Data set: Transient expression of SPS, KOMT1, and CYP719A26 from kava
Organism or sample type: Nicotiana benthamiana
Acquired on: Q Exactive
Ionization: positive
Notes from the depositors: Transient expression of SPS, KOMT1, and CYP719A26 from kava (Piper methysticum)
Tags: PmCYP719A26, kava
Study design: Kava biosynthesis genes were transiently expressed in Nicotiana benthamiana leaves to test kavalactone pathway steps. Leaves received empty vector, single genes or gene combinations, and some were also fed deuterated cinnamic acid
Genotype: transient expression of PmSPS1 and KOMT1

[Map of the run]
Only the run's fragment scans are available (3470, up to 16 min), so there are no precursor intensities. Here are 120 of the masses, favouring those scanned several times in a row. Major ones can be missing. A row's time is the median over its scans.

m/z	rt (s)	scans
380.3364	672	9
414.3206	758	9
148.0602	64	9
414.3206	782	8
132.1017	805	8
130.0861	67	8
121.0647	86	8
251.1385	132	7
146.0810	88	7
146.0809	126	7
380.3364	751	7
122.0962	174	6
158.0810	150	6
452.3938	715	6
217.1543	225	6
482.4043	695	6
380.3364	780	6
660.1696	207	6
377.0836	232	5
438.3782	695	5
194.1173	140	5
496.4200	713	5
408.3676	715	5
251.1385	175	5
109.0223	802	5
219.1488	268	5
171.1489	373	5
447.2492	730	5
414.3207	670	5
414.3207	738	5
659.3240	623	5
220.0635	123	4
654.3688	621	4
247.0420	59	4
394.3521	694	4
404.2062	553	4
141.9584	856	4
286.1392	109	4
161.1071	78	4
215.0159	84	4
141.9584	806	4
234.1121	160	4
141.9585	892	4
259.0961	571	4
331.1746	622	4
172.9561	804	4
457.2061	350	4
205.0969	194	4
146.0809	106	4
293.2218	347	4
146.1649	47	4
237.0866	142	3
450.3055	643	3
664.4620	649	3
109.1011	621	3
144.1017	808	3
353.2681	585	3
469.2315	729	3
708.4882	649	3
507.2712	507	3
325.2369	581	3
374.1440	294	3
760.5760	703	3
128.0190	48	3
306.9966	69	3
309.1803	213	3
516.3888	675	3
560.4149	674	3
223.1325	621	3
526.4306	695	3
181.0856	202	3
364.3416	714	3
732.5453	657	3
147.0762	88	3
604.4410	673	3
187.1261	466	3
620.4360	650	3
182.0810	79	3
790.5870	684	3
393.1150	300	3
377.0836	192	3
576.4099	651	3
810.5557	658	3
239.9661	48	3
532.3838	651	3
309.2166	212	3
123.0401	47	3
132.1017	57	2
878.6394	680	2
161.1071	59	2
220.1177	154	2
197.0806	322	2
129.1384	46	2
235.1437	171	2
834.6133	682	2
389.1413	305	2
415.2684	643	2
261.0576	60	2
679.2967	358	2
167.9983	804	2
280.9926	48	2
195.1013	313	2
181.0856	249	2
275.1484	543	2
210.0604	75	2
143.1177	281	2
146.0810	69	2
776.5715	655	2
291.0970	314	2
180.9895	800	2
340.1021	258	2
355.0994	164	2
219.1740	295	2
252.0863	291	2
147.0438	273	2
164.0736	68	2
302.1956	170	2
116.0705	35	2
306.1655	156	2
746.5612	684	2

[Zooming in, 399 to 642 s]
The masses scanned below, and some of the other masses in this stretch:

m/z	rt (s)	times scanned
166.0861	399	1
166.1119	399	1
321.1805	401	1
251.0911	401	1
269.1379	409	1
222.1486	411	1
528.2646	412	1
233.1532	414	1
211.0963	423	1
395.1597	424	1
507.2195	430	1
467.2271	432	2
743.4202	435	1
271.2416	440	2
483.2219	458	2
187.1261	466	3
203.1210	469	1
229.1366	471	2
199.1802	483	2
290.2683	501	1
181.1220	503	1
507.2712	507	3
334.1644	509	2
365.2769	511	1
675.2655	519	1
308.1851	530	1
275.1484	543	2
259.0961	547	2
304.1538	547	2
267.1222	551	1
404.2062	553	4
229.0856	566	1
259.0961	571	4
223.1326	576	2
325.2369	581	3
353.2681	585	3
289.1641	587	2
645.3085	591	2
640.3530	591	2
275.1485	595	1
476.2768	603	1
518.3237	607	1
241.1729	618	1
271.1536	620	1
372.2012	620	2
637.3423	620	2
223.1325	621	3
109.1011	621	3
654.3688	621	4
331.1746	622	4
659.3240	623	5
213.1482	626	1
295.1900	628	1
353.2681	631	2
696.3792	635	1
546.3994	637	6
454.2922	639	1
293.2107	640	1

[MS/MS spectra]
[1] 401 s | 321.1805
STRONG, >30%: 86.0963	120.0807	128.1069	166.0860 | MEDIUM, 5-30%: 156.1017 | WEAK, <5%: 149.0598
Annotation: C17H25N2O4+; most likely C17H24N2O4 as [M+H]+. No structure assigned. Estimated probability 1.00.
Structure candidates for C17H24N2O4 [M+H]+, most likely first: CC(=O)NC(CC(C)C)C(=O)NC(Cc1ccccc1)C(=O)O (0.20); CCC(C)C(NC(C)=O)C(=O)NC(Cc1ccccc1)C(=O)O (in silico) (0.16); other (0.64)
Fragment ions: 166.0860: C9H12NO2+; 156.1017: C8H14NO2+; 128.1069: C7H14NO+; 120.0807: C8H10N+; 86.0963: C5H12N+

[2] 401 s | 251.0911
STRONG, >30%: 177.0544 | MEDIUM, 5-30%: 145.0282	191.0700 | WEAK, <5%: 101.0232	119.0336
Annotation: C13H15O5+; most likely C13H14O5 as [M+H]+. No structure assigned. Estimated probability 0.97. Class: Cinnamic acids and derivatives.
Structure candidates for C13H14O5 [M+H]+, most likely first: COC(=O)CC(=O)C=Cc1ccc(O)c(OC)c1 (in silico) (0.14); COc1cc(C=CC(=O)C(C)C(=O)O)ccc1O (in silico) (0.07); other (0.79)
Fragment ions: 191.0700: C11H11O3+ loss of C2H4O2; 177.0544: C10H9O3+ loss of C3H6O2; 145.0282: C9H5O2+

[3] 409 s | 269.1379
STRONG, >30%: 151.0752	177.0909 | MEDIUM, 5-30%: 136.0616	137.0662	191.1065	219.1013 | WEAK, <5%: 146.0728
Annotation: The ion is C14H21O5+. Estimated probability 0.99.
Fragment ions: 219.1013: C13H15O3+; 191.1065: C12H15O2+ loss of C2H6O3; 177.0909: C11H13O2+ loss of C3H8O3; 151.0752: C9H11O2+

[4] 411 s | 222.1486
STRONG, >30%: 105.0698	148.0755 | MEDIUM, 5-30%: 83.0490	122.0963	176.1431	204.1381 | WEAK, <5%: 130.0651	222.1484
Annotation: The ion is C13H20NO2+. Estimated probability 1.00.
Fragment ions: 222.1484: precursor; 204.1381: C13H18NO+ loss of H2O; 176.1431: C12H18N+ loss of CH2O2; 148.0755: C9H10NO+ loss of C4H10O; 122.0963: C8H12N+; 105.0698: C8H9+; 83.0490: C5H7O+

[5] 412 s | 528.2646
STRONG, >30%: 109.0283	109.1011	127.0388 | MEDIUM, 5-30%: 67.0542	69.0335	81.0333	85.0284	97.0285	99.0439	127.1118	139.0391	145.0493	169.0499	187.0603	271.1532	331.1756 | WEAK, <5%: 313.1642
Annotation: C22H42NO13+; most likely C22H38O13 as [M+NH4]+. No structure assigned. Estimated probability 1.00. Class: Saccharolipids.
Fragment ions: 331.1756: C16H27O7+; 271.1532: C14H23O5+; 187.0603: C8H11O5+; 169.0499: C8H9O4+; 145.0493: C6H9O4+; 139.0391: C7H7O3+; 127.1118: C8H15O+; 127.0388: C6H7O3+; 109.1011: C8H13+; 109.0283: C6H5O2+; 99.0439: C5H7O2+; 97.0285: C5H5O2+; 85.0284: C4H5O2+; 81.0333: C5H5O+; 69.0335: C4H5O+; 67.0542: C5H7+

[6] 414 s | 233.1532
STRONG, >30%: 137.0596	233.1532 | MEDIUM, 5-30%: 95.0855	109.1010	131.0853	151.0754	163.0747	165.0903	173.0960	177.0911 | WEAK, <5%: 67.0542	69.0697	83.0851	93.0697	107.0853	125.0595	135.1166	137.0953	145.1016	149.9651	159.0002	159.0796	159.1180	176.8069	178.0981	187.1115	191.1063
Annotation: C15H21O2+; most likely C15H20O2 as [M+H]+. No structure assigned. Estimated probability 0.73.
Fragment ions: 233.1532: precursor; 177.0911: C11H13O2+ loss of C4H8; 173.0960: C12H13O+ loss of C3H8O; 165.0903: C10H13O2+ loss of C5H8; 163.0747: C10H11O2+ loss of C5H10; 151.0754: C9H11O2+ loss of C6H10; 145.1016: C11H13+ loss of C4H8O2; 137.0596: C8H9O2+ loss of C7H12; 131.0853: C10H11+; 125.0595: C7H9O2+; 109.1010: C8H13+; 107.0853: C8H11+; 95.0855: C7H11+

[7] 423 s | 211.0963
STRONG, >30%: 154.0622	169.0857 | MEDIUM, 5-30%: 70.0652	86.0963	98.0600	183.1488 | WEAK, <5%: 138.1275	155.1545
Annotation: Losses from the precursor: C2H2O to 169.0857. Low-mass fragments fit 169.0857 C9H13O3+, 70.0652 C4H8N+. Often a marker: 70.0652 (proline immonium); isomers are possible. No confident formula. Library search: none.

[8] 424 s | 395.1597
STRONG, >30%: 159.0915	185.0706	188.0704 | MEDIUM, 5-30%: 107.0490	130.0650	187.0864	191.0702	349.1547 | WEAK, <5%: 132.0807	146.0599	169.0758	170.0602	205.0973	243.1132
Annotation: C22H23N2O5+; most likely C22H22N2O5 as [M+H]+. No structure assigned. Estimated probability 1.00. Class: Carboxylic acids and derivatives.
Structure candidates for C22H22N2O5 [M+H]+, most likely first: O=C(CCc1ccc(O)cc1)CC(=O)NC(Cc1c[nH]c2ccccc12)C(=O)O (in silico) (0.21); other (0.79)
Fragment ions: 349.1547: C21H21N2O3+ loss of CH2O2; 205.0973: C11H13N2O2+; 191.0702: C11H11O3+; 188.0704: C11H10NO2+; 187.0864: C11H11N2O+; 185.0706: C11H9N2O+; 170.0602: C11H8NO+; 159.0915: C10H11N2+; 146.0599: C9H8NO+; 130.0650: C9H8N+; 107.0490: C7H7O+

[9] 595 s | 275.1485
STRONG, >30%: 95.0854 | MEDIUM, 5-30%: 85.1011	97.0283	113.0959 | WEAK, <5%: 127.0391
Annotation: The ion is C13H23O6+. Estimated probability 0.99.
Fragment ions: 113.0959: C7H13O+; 97.0283: C5H5O2+; 95.0854: C7H11+; 85.1011: C6H13+

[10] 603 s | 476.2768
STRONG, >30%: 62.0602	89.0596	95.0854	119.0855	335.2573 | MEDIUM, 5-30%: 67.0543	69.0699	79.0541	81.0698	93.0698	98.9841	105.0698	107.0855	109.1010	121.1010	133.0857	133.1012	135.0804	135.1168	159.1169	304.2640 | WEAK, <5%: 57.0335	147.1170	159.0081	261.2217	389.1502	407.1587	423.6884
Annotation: [M+H]+ of LPE 18:3, C23H42NO7P (rule-based lipid annotation).
Fragment ions: 335.2573: C21H35O3+; 304.2640: C20H34NO+; 261.2217: C18H29O+; 159.1169: C12H15+; 147.1170: C11H15+; 135.1168: C10H15+; 135.0804: C9H11O+; 133.1012: C10H13+; 133.0857: C6H13O3+; 121.1010: C9H13+; 119.0855: C9H11+; 109.1010: C8H13+; 107.0855: C8H11+; 105.0698: C8H9+; 98.9841: H4O4P+; 95.0854: C7H11+; 93.0698: C7H9+; 89.0596: C4H9O2+; 81.0698: C6H9+; 79.0541: C6H7+; 69.0699: C5H9+; 67.0543: C5H7+; 62.0602: C2H8NO+

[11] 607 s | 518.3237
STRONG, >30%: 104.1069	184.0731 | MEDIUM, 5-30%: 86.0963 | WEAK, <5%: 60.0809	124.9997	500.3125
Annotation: lysophosphatidylcholine; LPC 18:3; C26H48NO7P; [M+H]+.
Fragment ions: 184.0731: C5H15NO4P+; 124.9997: C2H6O4P+; 104.1069: C5H14NO+; 86.0963: C5H12N+

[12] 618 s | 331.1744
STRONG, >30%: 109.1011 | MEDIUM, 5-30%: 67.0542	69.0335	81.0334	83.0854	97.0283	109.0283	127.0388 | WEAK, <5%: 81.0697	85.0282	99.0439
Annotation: The ion is C16H27O7+. Estimated probability 0.99.
Fragment ions: 127.0388: C6H7O3+; 109.1011: C8H13+; 109.0283: C6H5O2+; 97.0283: C5H5O2+; 83.0854: C6H11+; 81.0334: C5H5O+; 69.0335: C4H5O+; 67.0542: C5H7+

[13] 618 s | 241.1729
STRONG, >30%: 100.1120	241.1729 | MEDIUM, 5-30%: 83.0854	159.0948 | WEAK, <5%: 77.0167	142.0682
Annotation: Level 2: N,N'-Dicyclohexylthiourea | C13H24N2S | [M+H]+ | S=C(NC1CCCCC1)NC1CCCCC1.
Fragment ions: 241.1729: precursor; 159.0948: C7H15N2S+ (piece *NC(=S)NC1CCCCC1); 142.0682: C7H12NS+ (piece *C(=S)NC1CCCCC1); 100.1120: C6H14N+ (piece *NC1CCCCC1); 83.0854: C6H11+ (piece *C1CCCCC1)

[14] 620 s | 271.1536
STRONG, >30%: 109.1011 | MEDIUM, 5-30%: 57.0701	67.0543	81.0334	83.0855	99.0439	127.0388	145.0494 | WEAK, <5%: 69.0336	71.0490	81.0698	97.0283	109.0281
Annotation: The ion is C14H23O5+. Estimated probability 0.99.
Fragment ions: 145.0494: C6H9O4+; 127.0388: C6H7O3+; 109.1011: C8H13+; 99.0439: C5H7O2+; 83.0855: C6H11+; 81.0334: C5H5O+; 67.0543: C5H7+; 57.0701: C4H9+

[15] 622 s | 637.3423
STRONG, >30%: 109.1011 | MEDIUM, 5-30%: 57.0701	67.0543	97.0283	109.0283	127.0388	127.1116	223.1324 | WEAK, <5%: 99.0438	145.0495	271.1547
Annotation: [M+H]+ of C30H52O14; a weak lead is CCC(C)CCCC(=O)OC1C(OC2(CO)OC(COC(C)=O)C(O)C2O)OC(CO)C(O)C1OC(=O)CCCC(C)CC or something close to it. Estimated probability 0.52.
Fragment ions: 223.1324: C13H19O3+; 127.1116: C8H15O+; 127.0388: C6H7O3+; 109.1011: C8H13+; 109.0283: C6H5O2+; 97.0283: C5H5O2+; 67.0543: C5H7+; 57.0701: C4H9+

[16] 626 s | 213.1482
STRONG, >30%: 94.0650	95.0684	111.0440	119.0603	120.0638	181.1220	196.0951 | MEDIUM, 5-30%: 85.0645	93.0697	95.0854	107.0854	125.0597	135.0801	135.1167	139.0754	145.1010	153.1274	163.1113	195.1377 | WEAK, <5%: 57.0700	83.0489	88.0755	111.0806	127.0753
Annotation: C12H21O3+; most likely C12H20O3 as [M+H]+. No structure assigned. Estimated probability 0.92.
Structure candidates for C12H20O3 [M+H]+, most likely first: 3-hexylidene-4-methoxy-5-methyloxolan-2-one, CCCCCC=C1C(=O)OC(C)C1OC (0.06); 3-hexan-2-yl-4-(methoxymethyl)-2H-furan-5-one, CCCCC(C)C1=C(COC)C(=O)OC1 (0.04); 5-methoxy-3,4-dimethyl-5-pentylfuran-2-one, CCCCCC1(OC)OC(=O)C(C)=C1C (0.04); other (0.86)
Fragment ions: 195.1377: C12H19O2+ loss of H2O; 181.1220: C11H17O2+ loss of CH4O; 163.1113: C11H15O+; 153.1274: C10H17O+ loss of C2H4O2; 145.1010: C11H13+; 139.0754: C8H11O2+ loss of C4H10O; 135.1167: C10H15+ loss of C2H6O3; 135.0801: C9H11O+; 125.0597: C7H9O2+ loss of C5H12O; 111.0440: C6H7O2+; 107.0854: C8H11+; 95.0854: C7H11+; 93.0697: C7H9+; 85.0645: C5H9O+; 57.0700: C4H9+

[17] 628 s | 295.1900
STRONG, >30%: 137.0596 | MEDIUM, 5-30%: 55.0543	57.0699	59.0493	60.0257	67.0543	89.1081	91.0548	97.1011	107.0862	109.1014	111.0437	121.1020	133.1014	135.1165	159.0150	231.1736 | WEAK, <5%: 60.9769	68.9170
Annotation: C17H27O4+; most likely C17H26O4 as [M+H]+. No structure assigned. Estimated probability 0.97.
Fragment ions: 231.1736: C16H23O+ loss of CH2O2 + H2O; 137.0596: C8H9O2+; 135.1165: C10H15+; 133.1014: C10H13+; 121.1020: C9H13+; 111.0437: C6H7O2+; 109.1014: C8H13+; 107.0862: C8H11+; 97.1011: C7H13+; 91.0548: C7H7+; 67.0543: C5H7+; 59.0493: C3H7O+; 57.0699: C4H9+; 55.0543: C4H7+

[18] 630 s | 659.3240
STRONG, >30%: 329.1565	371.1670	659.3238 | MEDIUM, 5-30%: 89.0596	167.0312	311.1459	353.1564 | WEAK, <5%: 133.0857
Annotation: Comes out with scan 15, and together they fit one molecule, C30H52O14, as [M+H]+ there and [M+Na]+ here. The ion is then C30H52NaO14+.
Fragment ions: 659.3238: precursor; 371.1670: C16H28NaO8+; 353.1564: C16H26NaO7+; 329.1565: C14H26NaO7+; 311.1459: C14H24NaO6+; 167.0312: C6H8NaO4+; 89.0596: C4H9O2+

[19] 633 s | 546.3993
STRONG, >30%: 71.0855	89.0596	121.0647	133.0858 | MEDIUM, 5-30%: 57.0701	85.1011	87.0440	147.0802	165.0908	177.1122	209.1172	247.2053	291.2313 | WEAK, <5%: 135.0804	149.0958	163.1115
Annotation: C29H56NO8+; most likely C29H52O8 as [M+NH4]+. No structure assigned. Estimated probability 0.98.
Structure candidates for C29H52O8 [M+NH4]+, most likely first: CCCCCCCCCc1ccc(OCCOCCOCCOCCOCCOCCOCCO)cc1 (0.49); CCCCCCC(C)(C)c1ccc(OCCOCCOCCOCCOCCOCCOCCO)cc1 (0.06); CCC(C)CCC(CC)c1ccc(OCCOCCOCCOCCOCCOCCOCCO)cc1 (0.05); CC(C)CCCCCCc1ccc(OCCOCCOCCOCCOCCOCCOCCO)cc1 (0.03); other (0.37)
Fragment ions: 291.2313: C19H31O2+; 247.2053: C17H27O+; 209.1172: C12H17O3+; 165.0908: C10H13O2+; 149.0958: C10H13O+; 147.0802: C10H11O+; 121.0647: C8H9O+; 87.0440: C4H7O2+; 85.1011: C6H13+; 71.0855: C5H11+; 57.0701: C4H9+

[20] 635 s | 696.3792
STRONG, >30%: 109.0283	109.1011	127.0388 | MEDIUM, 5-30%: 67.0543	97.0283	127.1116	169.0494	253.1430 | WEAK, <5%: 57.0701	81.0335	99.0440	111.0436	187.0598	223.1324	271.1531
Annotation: C32H58NO15+; most likely C32H54O15 as [M+NH4]+. No structure assigned. Estimated probability 1.00.
Structure candidates for C32H54O15 [M+NH4]+, most likely first: CCC(C)CCCC(=O)OC1C(COC(C)=O)OC(OCC2(O)OC(CO)C(OC(C)=O)C2OC(=O)CCCC(C)CC)C(O)C1O (0.08); CC(=O)OCC1OC(OCC2(O)OC(CO)C(OC(C)=O)C2OC(=O)CCCCC(C)C)C(O)C(O)C1OC(=O)CCCCC(C)C (0.05); other (0.87)
Fragment ions: 271.1531: C14H23O5+; 253.1430: C14H21O4+; 223.1324: C13H19O3+; 169.0494: C8H9O4+; 127.1116: C8H15O+; 127.0388: C6H7O3+; 109.1011: C8H13+; 109.0283: C6H5O2+; 97.0283: C5H5O2+; 81.0335: C5H5O+; 67.0543: C5H7+

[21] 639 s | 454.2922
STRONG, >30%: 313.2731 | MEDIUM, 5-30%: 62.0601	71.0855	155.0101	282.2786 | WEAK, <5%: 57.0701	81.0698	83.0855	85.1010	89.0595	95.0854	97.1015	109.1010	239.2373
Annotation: lysophosphatidylethanolamine; LPE 16:0; C21H44NO7P; [M+H]+.
Fragment ions: 313.2731: C19H37O3+; 282.2786: C18H36NO+; 155.0101: C3H8O5P+; 95.0854: C7H11+; 89.0595: C4H9O2+; 85.1010: C6H13+; 71.0855: C5H11+; 62.0601: C2H8NO+; 57.0701: C4H9+

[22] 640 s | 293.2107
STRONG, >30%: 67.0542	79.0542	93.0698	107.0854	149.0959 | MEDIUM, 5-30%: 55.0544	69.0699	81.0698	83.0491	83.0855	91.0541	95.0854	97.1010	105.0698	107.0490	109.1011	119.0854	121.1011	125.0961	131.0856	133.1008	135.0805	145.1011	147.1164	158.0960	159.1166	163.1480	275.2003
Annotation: The ion is C18H29O3+. May be an in-source fragment. Estimated probability 1.00.
Fragment ions: 275.2003: C18H27O2+ loss of H2O; 163.1480: C12H19+; 159.1166: C12H15+; 149.0959: C10H13O+; 147.1164: C11H15+; 145.1011: C11H13+; 135.0805: C9H11O+; 133.1008: C10H13+; 131.0856: C10H11+; 125.0961: C8H13O+; 121.1011: C9H13+; 119.0854: C9H11+; 109.1011: C8H13+; 107.0854: C8H11+; 107.0490: C7H7O+; 105.0698: C8H9+; 97.1010: C7H13+; 95.0854: C7H11+; 93.0698: C7H9+; 91.0541: C7H7+; 83.0855: C6H11+; 83.0491: C5H7O+; 81.0698: C6H9+; 79.0542: C6H7+; 69.0699: C5H9+; 67.0542: C5H7+; 55.0544: C4H7+

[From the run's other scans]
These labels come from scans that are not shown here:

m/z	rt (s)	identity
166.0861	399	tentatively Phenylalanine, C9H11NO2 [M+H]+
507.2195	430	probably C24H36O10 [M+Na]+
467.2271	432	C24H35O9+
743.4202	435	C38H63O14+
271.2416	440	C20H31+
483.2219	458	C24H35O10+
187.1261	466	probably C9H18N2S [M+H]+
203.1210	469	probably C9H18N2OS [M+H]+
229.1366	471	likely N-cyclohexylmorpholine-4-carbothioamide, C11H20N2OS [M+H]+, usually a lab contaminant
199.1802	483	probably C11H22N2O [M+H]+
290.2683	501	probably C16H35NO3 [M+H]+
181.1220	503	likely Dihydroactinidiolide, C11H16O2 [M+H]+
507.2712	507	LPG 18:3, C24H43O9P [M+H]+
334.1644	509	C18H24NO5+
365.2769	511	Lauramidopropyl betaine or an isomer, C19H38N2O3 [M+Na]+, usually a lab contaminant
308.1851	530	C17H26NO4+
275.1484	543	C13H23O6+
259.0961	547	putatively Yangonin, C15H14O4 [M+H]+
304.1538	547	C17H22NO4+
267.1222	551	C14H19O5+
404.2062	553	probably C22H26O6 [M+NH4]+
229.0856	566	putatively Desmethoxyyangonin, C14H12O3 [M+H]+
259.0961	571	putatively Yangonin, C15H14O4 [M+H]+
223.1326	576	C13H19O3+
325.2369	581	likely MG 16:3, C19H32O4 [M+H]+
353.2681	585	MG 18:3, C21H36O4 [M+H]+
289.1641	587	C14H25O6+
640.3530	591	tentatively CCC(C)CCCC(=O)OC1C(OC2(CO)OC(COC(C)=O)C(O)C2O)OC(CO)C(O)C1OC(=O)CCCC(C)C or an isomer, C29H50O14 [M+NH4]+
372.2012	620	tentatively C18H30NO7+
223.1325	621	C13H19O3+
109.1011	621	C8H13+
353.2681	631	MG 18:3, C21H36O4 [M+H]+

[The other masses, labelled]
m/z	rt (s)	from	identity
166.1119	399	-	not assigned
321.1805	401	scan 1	probably C17H24N2O4 [M+H]+
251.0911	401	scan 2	probably C13H14O5 [M+H]+
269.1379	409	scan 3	C14H21O5+
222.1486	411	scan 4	C13H20NO2+
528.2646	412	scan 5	probably C22H38O13 [M+NH4]+
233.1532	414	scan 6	probably C15H20O2 [M+H]+
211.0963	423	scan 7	not assigned
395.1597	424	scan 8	probably C22H22N2O5 [M+H]+
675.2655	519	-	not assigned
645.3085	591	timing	probably [M+Na]+ of the molecule that gives 640.3530 (C29H50O14)
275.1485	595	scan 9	C13H23O6+
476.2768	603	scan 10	LPE 18:3, C23H42NO7P [M+H]+
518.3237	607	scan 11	LPC 18:3, C26H48NO7P [M+H]+
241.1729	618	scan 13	putatively N,N'-Dicyclohexylthiourea, C13H24N2S [M+H]+, usually a lab contaminant
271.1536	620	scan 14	C14H23O5+
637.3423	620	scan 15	tentatively CCC(C)CCCC(=O)OC1C(OC2(CO)OC(COC(C)=O)C(O)C2O)OC(CO)C(O)C1OC(=O)CCCC(C)CC or an isomer, C30H52O14 [M+H]+
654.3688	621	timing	probably [M+NH4]+ of the molecule that gives 637.3423 (C30H52O14)
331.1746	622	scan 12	C16H27O7+
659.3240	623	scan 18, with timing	probably [M+Na]+ of the molecule that gives 637.3423 (C30H52O14)
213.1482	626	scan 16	probably C12H20O3 [M+H]+
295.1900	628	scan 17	probably C17H26O4 [M+H]+
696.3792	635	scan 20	probably C32H54O15 [M+NH4]+
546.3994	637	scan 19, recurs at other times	probably C29H52O8 [M+NH4]+ (perhaps background, or a peak's tail)
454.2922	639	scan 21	LPE 16:0, C21H44NO7P [M+H]+
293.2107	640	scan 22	C18H29O3+

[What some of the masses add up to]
- At 591 s, 2 masses probably come from one molecule, tentatively CCC(C)CCCC(=O)OC1C(OC2(CO)OC(COC(C)=O)C(O)C2O)OC(CO)C(O)C1OC(=O)CCCC(C)C or an isomer (C29H50O14): 640.3530 [M+NH4]+ and 645.3085 [M+Na]+.
- At 620 s, 3 masses probably come from one molecule, tentatively CCC(C)CCCC(=O)OC1C(OC2(CO)OC(COC(C)=O)C(O)C2O)OC(CO)C(O)C1OC(=O)CCCC(C)CC or an isomer (C30H52O14): 637.3423 [M+H]+, 659.3240 [M+Na]+ and 654.3688 [M+NH4]+.